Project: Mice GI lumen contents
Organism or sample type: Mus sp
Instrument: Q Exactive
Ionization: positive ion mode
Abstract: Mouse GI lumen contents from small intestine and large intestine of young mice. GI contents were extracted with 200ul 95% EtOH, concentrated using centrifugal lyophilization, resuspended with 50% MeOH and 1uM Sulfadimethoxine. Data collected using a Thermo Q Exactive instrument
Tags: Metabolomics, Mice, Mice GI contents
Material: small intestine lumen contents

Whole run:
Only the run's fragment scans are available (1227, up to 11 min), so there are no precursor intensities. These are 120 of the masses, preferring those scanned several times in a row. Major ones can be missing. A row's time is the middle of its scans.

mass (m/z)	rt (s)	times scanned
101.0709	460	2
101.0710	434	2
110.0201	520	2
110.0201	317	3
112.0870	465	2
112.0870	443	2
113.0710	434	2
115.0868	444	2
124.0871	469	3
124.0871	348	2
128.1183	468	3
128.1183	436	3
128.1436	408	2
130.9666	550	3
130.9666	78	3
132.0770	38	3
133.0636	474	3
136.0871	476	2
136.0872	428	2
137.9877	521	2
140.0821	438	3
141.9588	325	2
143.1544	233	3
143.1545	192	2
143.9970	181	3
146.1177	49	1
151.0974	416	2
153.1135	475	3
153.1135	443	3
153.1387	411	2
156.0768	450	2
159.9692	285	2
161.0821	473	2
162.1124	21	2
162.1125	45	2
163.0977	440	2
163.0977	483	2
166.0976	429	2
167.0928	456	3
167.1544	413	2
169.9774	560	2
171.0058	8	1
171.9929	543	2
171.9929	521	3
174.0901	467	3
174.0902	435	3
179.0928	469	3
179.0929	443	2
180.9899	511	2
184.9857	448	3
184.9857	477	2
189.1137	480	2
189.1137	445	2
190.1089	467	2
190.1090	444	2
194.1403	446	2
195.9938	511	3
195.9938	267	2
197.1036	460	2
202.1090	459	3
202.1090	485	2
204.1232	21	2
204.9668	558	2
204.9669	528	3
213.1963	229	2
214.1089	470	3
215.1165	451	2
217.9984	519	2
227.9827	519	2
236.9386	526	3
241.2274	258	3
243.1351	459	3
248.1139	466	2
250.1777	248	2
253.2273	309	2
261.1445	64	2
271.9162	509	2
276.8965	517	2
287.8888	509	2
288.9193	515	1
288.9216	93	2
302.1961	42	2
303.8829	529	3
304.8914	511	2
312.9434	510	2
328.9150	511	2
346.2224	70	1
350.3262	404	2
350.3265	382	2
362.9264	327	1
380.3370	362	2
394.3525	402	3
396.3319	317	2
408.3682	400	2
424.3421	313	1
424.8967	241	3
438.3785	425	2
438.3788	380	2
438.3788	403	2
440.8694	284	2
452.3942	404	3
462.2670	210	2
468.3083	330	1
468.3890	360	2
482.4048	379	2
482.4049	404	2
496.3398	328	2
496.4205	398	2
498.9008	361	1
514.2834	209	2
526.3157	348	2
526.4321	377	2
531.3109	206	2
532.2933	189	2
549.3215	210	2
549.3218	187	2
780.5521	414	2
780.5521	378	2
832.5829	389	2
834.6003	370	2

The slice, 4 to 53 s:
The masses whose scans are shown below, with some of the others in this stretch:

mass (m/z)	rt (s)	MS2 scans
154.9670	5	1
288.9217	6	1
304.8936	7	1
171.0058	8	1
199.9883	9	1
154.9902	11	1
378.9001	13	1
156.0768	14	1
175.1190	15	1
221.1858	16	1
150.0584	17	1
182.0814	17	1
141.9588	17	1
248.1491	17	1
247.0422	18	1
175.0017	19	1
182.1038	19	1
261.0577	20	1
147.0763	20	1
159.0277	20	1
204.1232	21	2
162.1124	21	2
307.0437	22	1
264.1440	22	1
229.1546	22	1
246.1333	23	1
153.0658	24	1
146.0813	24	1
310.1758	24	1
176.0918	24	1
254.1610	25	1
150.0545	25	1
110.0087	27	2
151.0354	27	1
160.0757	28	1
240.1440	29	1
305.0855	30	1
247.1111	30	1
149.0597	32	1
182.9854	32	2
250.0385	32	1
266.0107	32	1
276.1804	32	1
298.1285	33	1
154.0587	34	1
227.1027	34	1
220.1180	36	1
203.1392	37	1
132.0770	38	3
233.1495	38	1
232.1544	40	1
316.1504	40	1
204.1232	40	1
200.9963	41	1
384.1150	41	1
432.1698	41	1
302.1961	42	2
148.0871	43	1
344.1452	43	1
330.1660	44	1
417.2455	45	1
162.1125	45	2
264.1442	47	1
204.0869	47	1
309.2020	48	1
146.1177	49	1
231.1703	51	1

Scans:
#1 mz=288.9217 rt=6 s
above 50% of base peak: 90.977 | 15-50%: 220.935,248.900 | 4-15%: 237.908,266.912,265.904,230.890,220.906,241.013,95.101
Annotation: Reads as inorganic or metal-containing ion. Confidence 0.80.

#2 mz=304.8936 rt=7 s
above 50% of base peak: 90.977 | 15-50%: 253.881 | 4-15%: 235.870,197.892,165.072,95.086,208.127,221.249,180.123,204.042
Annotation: Reads as inorganic or metal-containing ion. A better scan would help confirm this. Confidence 0.78.

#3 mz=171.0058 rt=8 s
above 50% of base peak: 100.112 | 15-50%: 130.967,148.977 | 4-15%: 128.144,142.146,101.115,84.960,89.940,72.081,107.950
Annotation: Reads as inorganic or metal-containing ion. Confidence 0.80.

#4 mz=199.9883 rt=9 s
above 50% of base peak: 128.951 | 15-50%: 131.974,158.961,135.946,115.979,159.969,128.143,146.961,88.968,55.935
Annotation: Reads as inorganic or metal-containing ion. Confidence 0.80.

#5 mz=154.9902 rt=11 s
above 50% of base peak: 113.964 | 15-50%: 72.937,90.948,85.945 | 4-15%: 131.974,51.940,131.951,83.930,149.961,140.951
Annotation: Reads as inorganic or metal-containing ion. Confidence 0.80.

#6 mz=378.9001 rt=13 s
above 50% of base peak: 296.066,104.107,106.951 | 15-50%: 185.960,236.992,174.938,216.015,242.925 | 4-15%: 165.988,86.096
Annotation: Reads as inorganic or metal-containing ion. Confidence 0.80.

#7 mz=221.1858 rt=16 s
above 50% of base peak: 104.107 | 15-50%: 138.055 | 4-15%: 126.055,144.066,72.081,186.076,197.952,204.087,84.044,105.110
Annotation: Ranked ion formulas (unconfirmed): C10H25N2O3+, score 0.09. Fragments with one fitting formula: 104.107 C5H14NO+, 72.081 C4H10N+.

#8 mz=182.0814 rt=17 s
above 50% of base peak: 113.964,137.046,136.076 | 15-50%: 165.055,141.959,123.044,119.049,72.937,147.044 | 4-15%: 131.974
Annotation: Ion formula C9H12NO3+; adduct and structure open.

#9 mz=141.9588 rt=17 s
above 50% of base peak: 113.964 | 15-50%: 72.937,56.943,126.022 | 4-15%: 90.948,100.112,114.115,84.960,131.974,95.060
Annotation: Reads as inorganic or metal-containing ion. Confidence 0.80.

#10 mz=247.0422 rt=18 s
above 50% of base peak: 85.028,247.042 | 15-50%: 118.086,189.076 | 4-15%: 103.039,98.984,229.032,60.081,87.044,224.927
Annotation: Tentative composition C7H12NaO8+. The call may need more than this one scan. Confidence 0.78.
Chance of each structure for C7H12O8 [M+Na]+: 2,3-dihydroxy-3-(3,4,5-trihydroxyoxolan-2-yl)propanoic acid, O=C(O)C(O)C(O)C1OC(O)C(O)C1O: 5% | O=C(O)C1OC(O)(CO)C(O)C(O)C1O: 3% | 3,4,5,6,7-pentahydroxy-2-oxoheptanoic acid, O=C(O)C(=O)C(O)C(O)C(O)C(O)CO: 3% | not listed: 89%
Peak assignments: 85.028 C4H5O2+ | 87.044 C4H7O2+ | 103.039 C4H7O3+ | 229.032 C7H10NaO7+ (loss of H2O) | 247.042 C7H12NaO8+ (precursor)

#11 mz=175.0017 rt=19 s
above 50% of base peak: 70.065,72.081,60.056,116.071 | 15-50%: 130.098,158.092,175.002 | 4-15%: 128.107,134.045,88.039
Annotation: Unknown.

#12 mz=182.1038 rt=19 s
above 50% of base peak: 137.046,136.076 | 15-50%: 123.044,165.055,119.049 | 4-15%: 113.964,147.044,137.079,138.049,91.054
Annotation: Neutral losses: C2H7N to 137.046. Fragments with one fitting formula: 137.046 C5H5N4O+, 136.076 C8H10NO+, 123.044 C7H7O2+.

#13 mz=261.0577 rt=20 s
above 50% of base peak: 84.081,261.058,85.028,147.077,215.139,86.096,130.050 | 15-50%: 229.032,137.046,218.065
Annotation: Neutral losses: CH4O to 229.032. Fragments with one fitting formula: 137.046 C5H5N4O+, 130.050 C5H8NO3+, 85.028 C4H5O2+.

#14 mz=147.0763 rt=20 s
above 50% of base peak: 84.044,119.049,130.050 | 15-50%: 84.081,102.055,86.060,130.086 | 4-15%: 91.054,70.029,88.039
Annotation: Ion formula C5H11N2O3+; adduct and structure open. Confidence 1.00.
Peak assignments: 70.029 C3H4NO+ (loss of C2H7NO2) | 84.044 C4H6NO+ (loss of CH5NO2) | 86.060 C4H8NO+ (loss of CH3NO2) | 88.039 C3H6NO2+ (loss of C2H5NO) | 102.055 C4H8NO2+ (loss of CH3NO) | 130.050 C5H8NO3+ (loss of NH3)

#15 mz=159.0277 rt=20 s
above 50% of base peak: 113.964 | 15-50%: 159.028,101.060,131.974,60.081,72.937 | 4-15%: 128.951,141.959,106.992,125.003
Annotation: Reads as inorganic or metal-containing ion. Confidence 0.80.

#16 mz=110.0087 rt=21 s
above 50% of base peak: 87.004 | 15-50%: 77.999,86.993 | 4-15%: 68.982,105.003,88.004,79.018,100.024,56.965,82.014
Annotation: Probably not a sample metabolite as such: magnesium adduct ion, MgC3H4NO2+. Confidence 0.94.

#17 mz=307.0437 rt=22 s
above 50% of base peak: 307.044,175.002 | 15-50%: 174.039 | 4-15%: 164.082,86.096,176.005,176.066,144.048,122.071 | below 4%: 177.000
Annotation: Tentatively Inosine, O=c1nc[nH]c2c1ncn2C1OC(CO)C(O)C1O (C10H12N4O5, [M+K]+). Another ion of the same compound would help confirm this. Confidence 0.68.
Peak assignments: 122.071 C6H8N3+ | 164.082 C8H10N3O+ | 174.039 C4H6N4O4+• | 175.002 C5H4KN4O+ | 176.066 C5H10N3O4+ | 307.044 C10H12KN4O5+ (precursor)

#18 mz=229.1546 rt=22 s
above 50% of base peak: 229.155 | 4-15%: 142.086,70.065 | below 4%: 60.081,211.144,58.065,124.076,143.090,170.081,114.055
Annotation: Tentatively Tmap, CC(C(=O)N1CCCC1C(=O)[O-])[N+](C)(C)C (C11H21N2O3, [M]+). Confidence 0.70.
Chance of each structure for C11H20N2O3 [M]+: Tmap, CC(C(=O)N1CCCC1C(=O)[O-])[N+](C)(C)C: 70% | not listed: 30%
Peak assignments: 58.065 C3H8N+ | 60.081 C3H10N+ | 70.065 C4H8N+ | 114.055 C5H8NO2+ | 124.076 C7H10NO+ | 142.086 C7H12NO2+ (loss of C4H9NO) | 170.081 C8H12NO3+ (loss of C3H9N) | 211.144 C11H19N2O2+ (loss of H2O) | 229.155 C11H21N2O3+ (precursor)

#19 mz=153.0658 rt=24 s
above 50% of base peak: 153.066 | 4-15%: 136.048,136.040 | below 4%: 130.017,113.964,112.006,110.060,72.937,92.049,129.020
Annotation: Ion formula C7H9N2O2+; adduct and structure open.

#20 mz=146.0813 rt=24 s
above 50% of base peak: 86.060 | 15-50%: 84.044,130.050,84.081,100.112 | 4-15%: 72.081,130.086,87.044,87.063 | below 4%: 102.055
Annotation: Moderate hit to 4-acetamidobutanoate, CC(=O)NCCCC(=O)O; C6H11NO3 as [M+H]+. The formula is firmer than the structure.
Peak assignments: 84.081 C5H10N+ (loss of CH2O3) | 86.060 C4H8NO+ (loss of C2H4O2) | 87.044 C4H7O2+ (loss of C2H5NO)

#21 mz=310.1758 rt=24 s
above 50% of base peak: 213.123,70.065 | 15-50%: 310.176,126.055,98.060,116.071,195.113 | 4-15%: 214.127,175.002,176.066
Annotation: Likely Pro-Pro-Pro, O=C(O)C1CCCN1C(=O)C1CCCN1C(=O)C1CCCN1 or a close isomer (C15H23N3O4, [M+H]+). Confidence 0.77. Likely class: Polypeptides.
Peak assignments: 70.065 C4H8N+ | 98.060 C5H8NO+ | 116.071 C5H10NO2+ | 126.055 C6H8NO2+ | 176.066 C5H10N3O4+ | 195.113 C10H15N2O2+ | 213.123 C10H17N2O3+ (loss of C5H7NO) | 310.176 C15H24N3O4+ (precursor)

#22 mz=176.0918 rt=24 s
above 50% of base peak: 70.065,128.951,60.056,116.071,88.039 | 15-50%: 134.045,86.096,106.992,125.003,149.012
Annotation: Likely formula C7H13NO4 ([M+H]+, ion C7H14NO4+). Confidence 0.86.
Chance of each structure for C7H13NO4 [M+H]+: CC(CC(=O)O)NC(C)C(=O)O: 16% | not listed: 84%
Peak assignments: 70.065 C4H8N+ | 86.096 C5H12N+ (loss of C2H2O4) | 88.039 C3H6NO2+ (loss of C4H8O2) | 116.071 C5H10NO2+ (loss of C2H4O2) | 134.045 C4H8NO4+ (loss of C3H6)

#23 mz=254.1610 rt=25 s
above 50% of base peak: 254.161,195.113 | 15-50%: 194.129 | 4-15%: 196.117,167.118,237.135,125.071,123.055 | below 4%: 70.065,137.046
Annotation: Ion formula C11H20N5O2+; adduct and structure open. Confidence 1.00.
Peak assignments: 70.065 C4H8N+ | 123.055 C6H7N2O+ | 125.071 C6H9N2O+ | 137.046 C5H5N4O+ | 167.118 C9H15N2O+ (loss of C2H5N3O) | 194.129 C10H16N3O+ (loss of CH4N2O) | 195.113 C10H15N2O2+ (loss of CH5N3) | 237.135 C11H17N4O2+ (loss of NH3) | 254.161 C11H20N5O2+ (precursor)

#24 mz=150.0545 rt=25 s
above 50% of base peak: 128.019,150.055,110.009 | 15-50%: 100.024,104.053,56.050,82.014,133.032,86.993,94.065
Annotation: Fragments with one fitting formula: 94.065 C6H8N+, 56.050 C3H6N+.

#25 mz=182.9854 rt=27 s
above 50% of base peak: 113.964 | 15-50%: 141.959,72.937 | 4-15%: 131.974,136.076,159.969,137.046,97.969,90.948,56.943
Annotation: Reads as inorganic or metal-containing ion. Confidence 0.80.

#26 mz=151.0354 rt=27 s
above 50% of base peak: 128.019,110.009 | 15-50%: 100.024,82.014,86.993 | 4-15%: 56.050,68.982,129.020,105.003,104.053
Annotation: Probably not a sample metabolite as such: magnesium adduct ion, MgC5H7N2O2+. A better scan would help confirm this. Confidence 0.77.

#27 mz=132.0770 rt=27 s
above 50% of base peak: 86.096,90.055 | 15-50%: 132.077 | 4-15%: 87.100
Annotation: Ion formula C4H10N3O2+; adduct and structure open. Much of the strong signal is not assigned to this ion.

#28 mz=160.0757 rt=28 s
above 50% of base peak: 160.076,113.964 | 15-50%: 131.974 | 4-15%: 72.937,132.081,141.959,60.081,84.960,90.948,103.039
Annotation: Ion formula C10H10NO+; adduct and structure open. A better scan would help confirm this. Much of the strong signal is not assigned to this ion.

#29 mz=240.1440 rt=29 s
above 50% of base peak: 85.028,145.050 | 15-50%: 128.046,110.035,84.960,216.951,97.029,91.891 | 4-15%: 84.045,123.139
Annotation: Tentative composition C9H22NO6+. Confidence 0.56.
Chance of each structure for C9H18O6 [M+NH4]+: 2-(hydroxymethyl)-6-propan-2-yloxyoxane-3,4,5-triol, CC(C)OC1OC(CO)C(O)C(O)C1O: 32% | 2-(hydroxymethyl)-6-propoxyoxane-3,4,5-triol, CCCOC1OC(CO)C(O)C(O)C1O: 6% | 6-(hydroxymethyl)-4-propan-2-yloxyoxane-2,3,5-triol, CC(C)OC1C(O)C(O)OC(CO)C1O: 3% | not listed: 59%
Peak assignments: 85.028 C4H5O2+ | 97.029 C5H5O2+ | 145.050 C6H9O4+

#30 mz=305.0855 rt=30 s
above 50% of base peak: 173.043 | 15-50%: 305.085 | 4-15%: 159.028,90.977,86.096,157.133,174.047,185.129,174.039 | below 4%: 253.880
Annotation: Likely formula C11H14N4O5 ([M+Na]+, ion C11H14N4NaO5+). Confidence 0.85.
Chance of each structure for C11H14N4O5 [M+Na]+: 1-Methylinosine, Cn1cnc2c(ncn2C2OC(CO)C(O)C2O)c1=O: 7% | 6-O-methylinosine, COc1ncnc2c1ncn2C1OC(CO)C(O)C1O: 3% | not listed: 90%
Peak assignments: 86.096 C5H12N+ | 159.028 C5H4N4NaO+ | 173.043 C6H6N4NaO+ | 174.039 C6H8NO5+ | 305.085 C11H14N4NaO5+ (precursor)

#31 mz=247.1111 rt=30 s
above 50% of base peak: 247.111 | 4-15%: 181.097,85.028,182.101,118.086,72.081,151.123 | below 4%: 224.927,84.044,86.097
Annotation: Tentative composition C10H19N2O3S+. Confidence 0.53.
Peak assignments: 72.081 C4H10N+ | 84.044 C4H6NO+ | 85.028 C4H5O2+ | 86.097 C5H12N+ | 118.086 C5H12NO2+ | 151.123 C9H15N2+ (loss of CH4O3S) | 181.097 C9H13N2O2+ | 247.111 C10H19N2O3S+ (precursor)

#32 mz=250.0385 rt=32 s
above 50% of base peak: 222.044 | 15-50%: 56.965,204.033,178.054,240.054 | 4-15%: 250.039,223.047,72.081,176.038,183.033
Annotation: Probably not a sample metabolite as such: calcium adduct ion, CaC10H12NO4+. Confidence 0.67.

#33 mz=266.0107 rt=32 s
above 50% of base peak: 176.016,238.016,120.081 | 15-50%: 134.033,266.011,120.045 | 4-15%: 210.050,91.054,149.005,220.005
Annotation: Probably not a sample metabolite as such: iron adduct ion, FeC10H12NO4+. A better scan would help confirm this. Confidence 0.72.

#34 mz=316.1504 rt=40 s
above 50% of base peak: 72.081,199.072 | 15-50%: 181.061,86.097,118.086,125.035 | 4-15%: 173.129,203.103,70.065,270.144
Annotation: Likely formula C13H21N3O6 ([M+H]+, ion C13H22N3O6+). Confidence 0.83.
Peak assignments: 70.065 C4H8N+ | 72.081 C4H10N+ | 86.097 C5H12N+ | 118.086 C5H12NO2+ | 125.035 C5H5N2O2+ | 173.129 C8H17N2O2+ | 181.061 C8H9N2O3+ | 199.072 C8H11N2O4+ | 203.103 C8H15N2O4+

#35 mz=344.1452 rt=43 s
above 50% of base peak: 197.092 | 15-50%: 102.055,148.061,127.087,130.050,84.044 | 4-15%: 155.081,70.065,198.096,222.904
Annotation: Likely formula C14H21N3O7 ([M+H]+, ion C14H22N3O7+). Confidence 0.96.
Peak assignments: 70.065 C4H8N+ | 84.044 C4H6NO+ | 102.055 C4H8NO2+ | 127.087 C6H11N2O+ | 130.050 C5H8NO3+ | 148.061 C5H10NO4+ | 155.081 C7H11N2O2+ | 197.092 C9H13N2O3+

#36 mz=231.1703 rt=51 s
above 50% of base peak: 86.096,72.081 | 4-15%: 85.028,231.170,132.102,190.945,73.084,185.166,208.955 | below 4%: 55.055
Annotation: C11H22N2O3, [M+H]+: ValylIsoleucine or an isomer (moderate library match). CCC(C)C(NC(=O)C(N)C(C)C)C(=O)O Ambiguous: Leucylvaline (CC(C)CC(N)C(=O)NC(C(=O)O)C(C)C) fits too. Compound class: Organic acids and derivatives / Carboxylic acids and derivatives.
Peak assignments: 55.055 C4H7+ | 72.081 C4H10N+ | 86.096 C5H12N+ | 132.102 C6H14NO2+ (loss of C5H9NO) | 185.166 C10H21N2O+ (loss of CH2O2) | 231.170 C11H23N2O3+ (precursor)

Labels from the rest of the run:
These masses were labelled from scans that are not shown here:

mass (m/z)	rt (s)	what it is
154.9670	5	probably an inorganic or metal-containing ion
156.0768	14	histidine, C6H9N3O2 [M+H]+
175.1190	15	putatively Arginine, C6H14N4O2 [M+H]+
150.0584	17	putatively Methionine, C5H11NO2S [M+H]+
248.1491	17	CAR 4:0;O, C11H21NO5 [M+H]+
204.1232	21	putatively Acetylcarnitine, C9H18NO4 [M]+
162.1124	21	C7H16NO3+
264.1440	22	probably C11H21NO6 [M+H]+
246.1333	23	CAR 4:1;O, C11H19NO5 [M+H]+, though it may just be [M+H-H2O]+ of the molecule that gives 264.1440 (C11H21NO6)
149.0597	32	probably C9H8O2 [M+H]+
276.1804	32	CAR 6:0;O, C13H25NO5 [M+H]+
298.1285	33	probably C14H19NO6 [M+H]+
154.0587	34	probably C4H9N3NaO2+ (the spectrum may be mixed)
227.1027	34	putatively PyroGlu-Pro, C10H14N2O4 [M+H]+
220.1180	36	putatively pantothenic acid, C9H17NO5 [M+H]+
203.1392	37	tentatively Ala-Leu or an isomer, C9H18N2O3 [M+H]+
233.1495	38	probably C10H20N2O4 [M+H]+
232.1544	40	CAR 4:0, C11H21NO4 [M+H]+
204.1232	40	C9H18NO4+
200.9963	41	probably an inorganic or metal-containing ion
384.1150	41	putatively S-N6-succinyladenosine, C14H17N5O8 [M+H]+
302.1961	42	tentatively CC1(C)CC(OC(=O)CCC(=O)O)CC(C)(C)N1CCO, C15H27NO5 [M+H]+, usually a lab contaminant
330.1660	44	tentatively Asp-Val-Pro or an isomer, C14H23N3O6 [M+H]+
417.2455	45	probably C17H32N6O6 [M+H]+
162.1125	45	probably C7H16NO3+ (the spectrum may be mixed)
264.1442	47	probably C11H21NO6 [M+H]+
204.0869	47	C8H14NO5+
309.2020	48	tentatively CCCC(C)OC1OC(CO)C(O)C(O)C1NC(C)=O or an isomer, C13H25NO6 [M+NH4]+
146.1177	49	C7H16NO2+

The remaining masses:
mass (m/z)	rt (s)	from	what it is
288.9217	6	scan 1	probably an inorganic or metal-containing ion
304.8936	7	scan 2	probably an inorganic or metal-containing ion
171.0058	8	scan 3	probably an inorganic or metal-containing ion
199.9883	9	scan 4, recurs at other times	probably an inorganic or metal-containing ion (perhaps background, or a peak's tail)
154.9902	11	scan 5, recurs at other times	probably an inorganic or metal-containing ion (perhaps background, or a peak's tail)
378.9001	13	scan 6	probably an inorganic or metal-containing ion
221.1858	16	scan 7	not assigned
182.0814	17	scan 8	probably C9H12NO3+
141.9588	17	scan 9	probably an inorganic or metal-containing ion
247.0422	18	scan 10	tentatively C7H12NaO8+
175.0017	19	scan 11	not assigned
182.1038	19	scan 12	not assigned
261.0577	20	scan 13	not assigned
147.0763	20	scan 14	C5H11N2O3+
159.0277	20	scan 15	probably an inorganic or metal-containing ion
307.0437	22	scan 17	tentatively Inosine, C10H12N4O5 [M+K]+
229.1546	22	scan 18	tentatively Tmap, C11H21N2O3 [M]+
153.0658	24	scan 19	probably C7H9N2O2+
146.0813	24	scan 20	tentatively 4-acetamidobutanoate or an isomer, C6H11NO3 [M+H]+
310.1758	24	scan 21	likely Pro-Pro-Pro or an isomer, C15H23N3O4 [M+H]+
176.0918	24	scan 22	probably C7H13NO4 [M+H]+
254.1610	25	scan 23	C11H20N5O2+
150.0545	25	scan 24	not assigned
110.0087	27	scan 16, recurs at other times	probably a magnesium adduct ion (perhaps background, or a peak's tail)
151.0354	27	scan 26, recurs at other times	probably a magnesium adduct ion (perhaps background, or a peak's tail)
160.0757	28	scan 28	probably C10H10NO+ (the spectrum may be mixed)
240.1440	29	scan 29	tentatively C9H22NO6+
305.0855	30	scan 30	probably C11H14N4O5 [M+Na]+
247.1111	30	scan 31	tentatively C10H19N2O3S+
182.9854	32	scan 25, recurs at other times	probably an inorganic or metal-containing ion (perhaps background, or a peak's tail)
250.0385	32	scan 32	probably a calcium adduct ion
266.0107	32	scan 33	probably an iron adduct ion
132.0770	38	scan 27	probably C4H10N3O2+ (the spectrum may be mixed)
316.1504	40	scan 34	probably C13H21N3O6 [M+H]+
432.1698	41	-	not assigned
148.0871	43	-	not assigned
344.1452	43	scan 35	probably C14H21N3O7 [M+H]+
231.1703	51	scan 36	tentatively ValylIsoleucine or an isomer, C11H22N2O3 [M+H]+